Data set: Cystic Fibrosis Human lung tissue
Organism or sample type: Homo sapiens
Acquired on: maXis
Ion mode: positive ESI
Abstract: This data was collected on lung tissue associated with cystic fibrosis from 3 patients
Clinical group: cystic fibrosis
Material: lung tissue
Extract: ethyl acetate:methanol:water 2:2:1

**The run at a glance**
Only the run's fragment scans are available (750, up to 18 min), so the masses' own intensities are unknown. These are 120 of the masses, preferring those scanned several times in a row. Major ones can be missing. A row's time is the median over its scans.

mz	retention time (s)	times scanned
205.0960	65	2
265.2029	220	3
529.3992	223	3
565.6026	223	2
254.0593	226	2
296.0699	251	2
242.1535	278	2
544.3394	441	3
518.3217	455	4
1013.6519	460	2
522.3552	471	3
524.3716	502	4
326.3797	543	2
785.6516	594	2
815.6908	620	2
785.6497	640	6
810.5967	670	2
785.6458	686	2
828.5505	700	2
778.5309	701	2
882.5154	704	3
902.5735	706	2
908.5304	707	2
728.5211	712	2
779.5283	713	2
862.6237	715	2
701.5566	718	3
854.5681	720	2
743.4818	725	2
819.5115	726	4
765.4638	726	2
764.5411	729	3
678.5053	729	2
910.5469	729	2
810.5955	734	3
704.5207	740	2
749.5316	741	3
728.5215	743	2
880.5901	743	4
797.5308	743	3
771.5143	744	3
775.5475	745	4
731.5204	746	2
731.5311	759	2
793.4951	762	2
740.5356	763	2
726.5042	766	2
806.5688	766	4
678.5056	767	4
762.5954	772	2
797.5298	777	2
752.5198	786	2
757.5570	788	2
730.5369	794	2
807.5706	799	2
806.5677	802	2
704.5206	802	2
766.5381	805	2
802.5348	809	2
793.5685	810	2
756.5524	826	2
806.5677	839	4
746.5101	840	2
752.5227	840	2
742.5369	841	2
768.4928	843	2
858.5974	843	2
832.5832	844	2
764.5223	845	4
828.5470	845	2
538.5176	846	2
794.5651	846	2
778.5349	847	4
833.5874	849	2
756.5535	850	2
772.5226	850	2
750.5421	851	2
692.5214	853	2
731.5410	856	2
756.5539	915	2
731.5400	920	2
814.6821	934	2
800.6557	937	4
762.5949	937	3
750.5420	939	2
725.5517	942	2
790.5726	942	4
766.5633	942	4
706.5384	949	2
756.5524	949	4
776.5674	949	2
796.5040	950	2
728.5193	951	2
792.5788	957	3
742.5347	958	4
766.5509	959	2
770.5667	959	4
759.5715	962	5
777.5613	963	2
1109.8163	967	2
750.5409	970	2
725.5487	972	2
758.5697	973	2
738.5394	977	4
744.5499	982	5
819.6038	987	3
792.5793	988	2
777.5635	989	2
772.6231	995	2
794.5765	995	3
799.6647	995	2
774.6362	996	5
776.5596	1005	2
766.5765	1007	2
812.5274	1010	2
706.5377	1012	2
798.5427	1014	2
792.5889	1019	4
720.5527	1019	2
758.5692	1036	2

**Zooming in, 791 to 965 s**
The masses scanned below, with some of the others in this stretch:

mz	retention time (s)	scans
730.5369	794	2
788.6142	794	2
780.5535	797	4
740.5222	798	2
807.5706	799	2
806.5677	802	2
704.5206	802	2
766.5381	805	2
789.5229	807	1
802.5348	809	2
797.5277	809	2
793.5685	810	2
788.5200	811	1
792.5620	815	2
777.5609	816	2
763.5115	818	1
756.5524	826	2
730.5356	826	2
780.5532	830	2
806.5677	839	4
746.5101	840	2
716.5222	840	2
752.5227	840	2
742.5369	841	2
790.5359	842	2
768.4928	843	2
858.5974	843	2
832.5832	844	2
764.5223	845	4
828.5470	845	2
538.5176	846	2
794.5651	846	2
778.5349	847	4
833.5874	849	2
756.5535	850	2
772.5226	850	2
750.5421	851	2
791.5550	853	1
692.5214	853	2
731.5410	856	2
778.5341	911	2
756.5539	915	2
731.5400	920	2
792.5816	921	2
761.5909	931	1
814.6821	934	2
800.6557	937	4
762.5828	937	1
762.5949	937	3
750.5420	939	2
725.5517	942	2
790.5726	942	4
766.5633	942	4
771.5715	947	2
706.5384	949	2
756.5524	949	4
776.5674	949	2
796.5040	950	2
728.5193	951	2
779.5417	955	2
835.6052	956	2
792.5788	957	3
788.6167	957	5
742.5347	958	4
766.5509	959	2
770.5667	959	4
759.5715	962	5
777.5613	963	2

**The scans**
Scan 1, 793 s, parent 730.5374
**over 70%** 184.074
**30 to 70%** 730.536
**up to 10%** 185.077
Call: [M+H]+ of PC 32:2, C40H76NO8P (rule-based lipid annotation).

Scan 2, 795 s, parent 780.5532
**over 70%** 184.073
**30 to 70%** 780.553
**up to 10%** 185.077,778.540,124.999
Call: [M+H]+ of PC 36:5, C44H78NO8P (rule-based lipid annotation).

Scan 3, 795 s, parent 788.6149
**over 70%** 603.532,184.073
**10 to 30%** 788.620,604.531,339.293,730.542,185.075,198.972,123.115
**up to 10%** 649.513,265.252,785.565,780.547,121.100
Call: phosphatidylcholine; PC 36:1; C44H86NO8P; [M+H]+.
Peak formulas, by exact mass:
- 788.620 C44H87NO8P+ (precursor)
- 730.542 C40H77NO8P+ (loss of C4H10)
- 649.513 C36H74O7P+
- 604.531 C38H70NO4+
- 603.532 C39H71O4+
- 339.293 C24H37N+•
- 265.252 C18H33O+

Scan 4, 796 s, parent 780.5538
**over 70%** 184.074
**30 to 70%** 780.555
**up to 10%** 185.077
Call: Lipid: PC 36:5 (C44H78NO8P, [M+H]+).

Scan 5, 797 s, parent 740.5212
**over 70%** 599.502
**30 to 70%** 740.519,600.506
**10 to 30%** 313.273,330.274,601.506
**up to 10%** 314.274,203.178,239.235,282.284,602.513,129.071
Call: phosphatidylethanolamine; PE 36:4; C41H74NO8P; [M+H]+.
Peak formulas, by exact mass:
- 740.519 C41H75NO8P+ (precursor)
- 599.502 C39H67O4+
- 313.273 C19H37O3+
- 239.235 C16H31O+
- 203.178 C15H23+

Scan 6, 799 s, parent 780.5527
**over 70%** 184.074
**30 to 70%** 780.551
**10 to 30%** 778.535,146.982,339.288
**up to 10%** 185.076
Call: C44H79NO8P+; most likely C44H78NO8P as [M+H]+. No structure assigned. Likely class: Glycerophospholipids.
Peak formulas, by exact mass:
- 780.551 C44H79NO8P+ (precursor)
- 339.288 C21H39O3+

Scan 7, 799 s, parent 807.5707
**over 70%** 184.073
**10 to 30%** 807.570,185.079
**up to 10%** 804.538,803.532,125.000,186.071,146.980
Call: Probably PC 38:6, C46H80NO8P, as [M+H]+. What was isolated is the M+1 isotope of that ion.

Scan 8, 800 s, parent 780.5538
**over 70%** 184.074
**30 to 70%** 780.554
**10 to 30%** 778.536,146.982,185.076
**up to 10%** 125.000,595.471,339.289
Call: C44H79NO8P+; most likely C44H78NO8P as [M+H]+. No structure assigned. Likely class: Glycerophospholipids.
Peak formulas, by exact mass:
- 780.554 C44H79NO8P+ (precursor)
- 339.289 C21H39O3+

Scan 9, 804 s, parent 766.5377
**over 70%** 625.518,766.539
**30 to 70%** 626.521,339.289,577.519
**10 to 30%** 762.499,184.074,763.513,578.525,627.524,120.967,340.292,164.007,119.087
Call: Ion formula C43H77NO8P+; adduct and structure open.

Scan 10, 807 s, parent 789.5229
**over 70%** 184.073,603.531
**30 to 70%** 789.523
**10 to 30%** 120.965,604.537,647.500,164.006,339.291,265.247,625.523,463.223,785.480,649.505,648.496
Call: Best ion formula, uncertain: C43H76NNaO8P+. What was isolated is the M+1 isotope of that ion.

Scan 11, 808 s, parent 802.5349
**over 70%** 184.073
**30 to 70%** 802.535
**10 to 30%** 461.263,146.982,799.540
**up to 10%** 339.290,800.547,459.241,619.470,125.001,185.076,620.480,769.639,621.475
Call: C46H77NO8P+; most likely C46H76NO8P as [M+H]+. No structure assigned. Likely class: Glycerophospholipids. This scan alone may not settle the call.
Peak formulas, by exact mass:
- 802.535 C46H77NO8P+ (precursor)
- 339.290 C21H39O3+

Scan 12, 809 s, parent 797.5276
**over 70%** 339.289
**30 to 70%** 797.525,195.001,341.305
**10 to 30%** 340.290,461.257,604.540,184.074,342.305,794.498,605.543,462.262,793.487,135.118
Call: Best ion formula, uncertain: C42H79NaO10P+.
Peak formulas, by exact mass:
- 797.525 C42H79NaO10P+ (precursor)
- 341.305 C21H41O3+
- 135.118 C10H15+

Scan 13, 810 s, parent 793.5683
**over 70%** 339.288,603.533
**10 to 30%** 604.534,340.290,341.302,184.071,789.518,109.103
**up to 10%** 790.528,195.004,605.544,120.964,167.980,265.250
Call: Best ion formula, uncertain: C41H82N2O10P+. This ion alone may not settle the call.
Peak formulas, by exact mass:
- 339.288 C21H39O3+

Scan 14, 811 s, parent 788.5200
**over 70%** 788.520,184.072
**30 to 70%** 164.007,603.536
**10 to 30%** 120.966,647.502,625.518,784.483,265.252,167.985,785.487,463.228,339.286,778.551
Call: Best ion formula, uncertain: C43H76NNaO8P+. Likely class: Glycerophospholipids.
Peak formulas, by exact mass:
- 788.520 C43H76NNaO8P+ (precursor)
- 339.286 C19H40NaO3+
- 164.007 C2H8NNaO4P+

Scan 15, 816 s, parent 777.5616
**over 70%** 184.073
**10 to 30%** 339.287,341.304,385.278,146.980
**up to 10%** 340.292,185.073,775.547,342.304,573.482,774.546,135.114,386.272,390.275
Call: Best ion formula, uncertain: C45H79NO7P+.

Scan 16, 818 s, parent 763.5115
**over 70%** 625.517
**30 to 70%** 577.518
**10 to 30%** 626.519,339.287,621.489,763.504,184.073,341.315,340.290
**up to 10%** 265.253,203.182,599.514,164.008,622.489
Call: No confident formula. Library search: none.

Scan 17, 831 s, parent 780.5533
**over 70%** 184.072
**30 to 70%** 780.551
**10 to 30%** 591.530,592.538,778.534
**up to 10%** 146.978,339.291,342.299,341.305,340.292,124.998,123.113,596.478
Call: C44H79NO8P+; most likely C44H78NO8P as [M+H]+. No structure assigned.
Peak formulas, by exact mass:
- 780.551 C44H79NO8P+ (precursor)
- 342.299 C20H40NO3+
- 341.305 C21H41O3+
- 339.291 C21H39O3+

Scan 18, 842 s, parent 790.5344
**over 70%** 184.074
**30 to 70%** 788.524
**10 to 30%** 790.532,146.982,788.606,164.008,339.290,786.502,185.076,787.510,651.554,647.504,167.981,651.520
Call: Best ion formula, uncertain: C45H77NO8P+.

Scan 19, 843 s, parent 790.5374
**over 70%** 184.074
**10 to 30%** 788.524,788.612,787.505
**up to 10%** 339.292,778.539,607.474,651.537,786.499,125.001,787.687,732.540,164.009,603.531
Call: Best ion formula, uncertain: C45H77NO8P+.
Peak formulas, by exact mass:
- 651.537 C43H71O4+

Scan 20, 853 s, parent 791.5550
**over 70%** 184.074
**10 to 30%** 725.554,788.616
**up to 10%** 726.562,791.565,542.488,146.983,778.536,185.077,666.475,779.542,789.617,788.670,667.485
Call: C41H80N2O10P+; most likely C41H76NO10P as [M+NH4]+. No structure assigned.
Peak formulas, by exact mass:
- 666.475 C34H69NO9P+

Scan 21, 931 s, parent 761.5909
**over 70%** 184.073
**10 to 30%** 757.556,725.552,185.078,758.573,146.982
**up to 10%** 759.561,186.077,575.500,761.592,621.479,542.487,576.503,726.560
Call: Probably PC 34:1, C42H82NO8P, as [M+H]+. What was isolated is the M+1 isotope of that ion.

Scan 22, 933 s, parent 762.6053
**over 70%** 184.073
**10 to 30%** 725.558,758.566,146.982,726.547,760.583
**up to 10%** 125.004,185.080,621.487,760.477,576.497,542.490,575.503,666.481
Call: Best ion formula, uncertain: C42H85NO8P+. Likely class: Glycerophospholipids.
Peak formulas, by exact mass:
- 621.487 C34H70O7P+

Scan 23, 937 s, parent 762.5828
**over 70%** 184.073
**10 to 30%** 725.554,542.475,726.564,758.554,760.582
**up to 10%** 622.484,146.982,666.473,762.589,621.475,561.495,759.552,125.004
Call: Neutral losses: 2 H2O to 726.564. No confident formula. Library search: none.

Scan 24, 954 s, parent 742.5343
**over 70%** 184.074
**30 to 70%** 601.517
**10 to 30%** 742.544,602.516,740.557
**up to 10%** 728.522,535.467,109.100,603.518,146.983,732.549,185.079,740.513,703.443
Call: Ion formula C41H77NO8P+; adduct and structure open.
Peak formulas, by exact mass:
- 742.544 C41H77NO8P+ (precursor)
- 728.522 C40H75NO8P+ (loss of CH2)
- 602.516 C38H68NO4+
- 601.517 C39H69O4+
- 109.100 C8H13+

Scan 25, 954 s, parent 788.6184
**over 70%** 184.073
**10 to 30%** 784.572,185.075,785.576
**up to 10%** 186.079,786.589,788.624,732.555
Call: phosphatidylcholine; PC 36:1; C44H86NO8P; [M+H]+.
Peak formulas, by exact mass:
- 788.624 C44H87NO8P+ (precursor)
- 732.555 C40H79NO8P+ (loss of C4H8)

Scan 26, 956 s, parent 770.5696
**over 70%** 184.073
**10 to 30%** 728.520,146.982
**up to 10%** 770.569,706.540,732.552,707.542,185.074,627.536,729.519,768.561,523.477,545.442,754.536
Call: Best ion formula, uncertain: C43H81NO8P+.
Peak formulas, by exact mass:
- 770.569 C43H81NO8P+ (precursor)
- 754.536 C42H77NO8P+ (loss of CH4)
- 732.552 C40H79NO8P+ (loss of C3H2)
- 728.520 C40H75NO8P+ (loss of C3H6)
- 706.540 C38H77NO8P+ (loss of C5H4)
- 627.536 C41H71O4+

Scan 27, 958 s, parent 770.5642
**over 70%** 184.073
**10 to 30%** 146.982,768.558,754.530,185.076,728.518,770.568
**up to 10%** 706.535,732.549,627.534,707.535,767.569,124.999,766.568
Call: Best ion formula, uncertain: C43H81NO8P+.
Peak formulas, by exact mass:
- 770.568 C43H81NO8P+ (precursor)
- 732.549 C40H79NO8P+ (loss of C3H2)
- 728.518 C40H75NO8P+ (loss of C3H6)
- 707.535 C42H76O6P+ (loss of CH5NO2)
- 706.535 C38H77NO8P+ (loss of C5H4)
- 627.534 C41H71O4+

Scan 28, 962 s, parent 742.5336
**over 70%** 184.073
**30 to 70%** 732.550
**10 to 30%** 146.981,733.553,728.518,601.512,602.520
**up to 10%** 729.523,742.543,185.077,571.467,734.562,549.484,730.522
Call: Ion formula C41H77NO8P+; adduct and structure open. Likely class: Glycerophospholipids.
Peak formulas, by exact mass:
- 728.518 C40H75NO8P+ (loss of CH2)

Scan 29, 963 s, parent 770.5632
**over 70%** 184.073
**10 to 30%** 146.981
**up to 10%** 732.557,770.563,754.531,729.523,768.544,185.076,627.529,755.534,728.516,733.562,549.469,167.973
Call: Best ion formula, uncertain: C43H81NO8P+.
Peak formulas, by exact mass:
- 770.563 C43H81NO8P+ (precursor)
- 732.557 C40H79NO8P+ (loss of C3H2)

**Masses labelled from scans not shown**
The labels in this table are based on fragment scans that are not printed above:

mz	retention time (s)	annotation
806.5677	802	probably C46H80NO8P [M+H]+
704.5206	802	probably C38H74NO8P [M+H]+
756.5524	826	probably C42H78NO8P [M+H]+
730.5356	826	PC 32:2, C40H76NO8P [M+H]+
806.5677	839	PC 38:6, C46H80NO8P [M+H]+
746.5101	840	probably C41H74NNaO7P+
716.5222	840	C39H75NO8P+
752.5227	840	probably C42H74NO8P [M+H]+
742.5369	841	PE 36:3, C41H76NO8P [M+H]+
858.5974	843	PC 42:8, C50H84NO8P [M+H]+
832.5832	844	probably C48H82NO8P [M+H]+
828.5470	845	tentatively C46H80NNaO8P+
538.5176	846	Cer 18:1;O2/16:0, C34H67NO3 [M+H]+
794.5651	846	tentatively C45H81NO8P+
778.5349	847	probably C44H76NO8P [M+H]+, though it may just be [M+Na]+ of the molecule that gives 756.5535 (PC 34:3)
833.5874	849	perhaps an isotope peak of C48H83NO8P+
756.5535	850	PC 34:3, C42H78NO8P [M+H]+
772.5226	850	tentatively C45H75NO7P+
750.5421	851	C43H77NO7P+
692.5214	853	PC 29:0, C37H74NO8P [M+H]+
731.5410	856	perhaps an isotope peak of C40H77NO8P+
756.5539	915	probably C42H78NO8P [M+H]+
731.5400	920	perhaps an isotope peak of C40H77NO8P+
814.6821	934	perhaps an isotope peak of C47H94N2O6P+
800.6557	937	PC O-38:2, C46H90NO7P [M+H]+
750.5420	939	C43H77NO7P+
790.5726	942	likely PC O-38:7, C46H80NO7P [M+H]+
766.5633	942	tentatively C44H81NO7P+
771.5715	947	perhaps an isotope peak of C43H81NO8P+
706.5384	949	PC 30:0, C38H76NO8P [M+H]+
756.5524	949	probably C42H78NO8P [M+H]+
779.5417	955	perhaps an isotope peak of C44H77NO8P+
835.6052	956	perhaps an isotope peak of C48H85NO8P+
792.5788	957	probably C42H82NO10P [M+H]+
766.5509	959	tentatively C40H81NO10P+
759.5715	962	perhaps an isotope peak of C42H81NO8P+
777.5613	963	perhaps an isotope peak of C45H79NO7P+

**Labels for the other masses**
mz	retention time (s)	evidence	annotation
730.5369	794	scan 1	PC 32:2, C40H76NO8P [M+H]+
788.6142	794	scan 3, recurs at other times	PC 36:1, C44H86NO8P [M+H]+ (perhaps background, or a peak's tail)
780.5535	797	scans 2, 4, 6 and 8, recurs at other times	PC 36:5, C44H78NO8P [M+H]+ (perhaps background, or a peak's tail)
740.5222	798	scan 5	PE 36:4, C41H74NO8P [M+H]+
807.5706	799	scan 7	perhaps an isotope peak of C46H81NO8P+
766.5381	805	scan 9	probably C43H77NO8P+
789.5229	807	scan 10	perhaps an isotope peak of C43H76NNaO8P+
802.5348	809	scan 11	probably C46H76NO8P [M+H]+
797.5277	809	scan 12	tentatively C42H79NaO10P+
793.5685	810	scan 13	tentatively C41H82N2O10P+
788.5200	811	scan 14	tentatively C43H76NNaO8P+
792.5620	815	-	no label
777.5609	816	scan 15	perhaps an isotope peak of C45H79NO7P+
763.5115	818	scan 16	no label
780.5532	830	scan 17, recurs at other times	probably C44H78NO8P [M+H]+ (perhaps background, or a peak's tail)
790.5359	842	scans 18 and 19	tentatively C45H77NO8P+
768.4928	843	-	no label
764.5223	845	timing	probably [M+Na]+ of the molecule that gives 742.5369 (PE 36:3)
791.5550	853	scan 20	probably C41H76NO10P [M+NH4]+
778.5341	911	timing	probably [M+Na]+ of the molecule that gives 756.5539 (C42H78NO8P)
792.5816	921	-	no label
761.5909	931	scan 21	perhaps an isotope peak of C42H83NO8P+
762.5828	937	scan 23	no label
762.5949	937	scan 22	tentatively C42H85NO8P+
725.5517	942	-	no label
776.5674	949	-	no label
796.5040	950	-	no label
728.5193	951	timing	probably [M+Na]+ of the molecule that gives 706.5384 (PC 30:0)
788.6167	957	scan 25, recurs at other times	PC 36:1, C44H86NO8P [M+H]+ (perhaps background, or a peak's tail)
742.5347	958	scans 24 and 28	C41H77NO8P+
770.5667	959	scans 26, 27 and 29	tentatively C43H81NO8P+

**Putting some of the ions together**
- At 841 s, 2 masses probably come from one molecule, PE 36:3 (C41H76NO8P): 742.5369 [M+H]+ and 764.5223 [M+Na]+.
- At 915 s, 2 masses probably come from one molecule, C42H78NO8P: 756.5539 [M+H]+ and 778.5341 [M+Na]+.
- At 949 s, 2 masses probably come from one molecule, PC 30:0 (C38H76NO8P): 706.5384 [M+H]+ and 728.5193 [M+Na]+.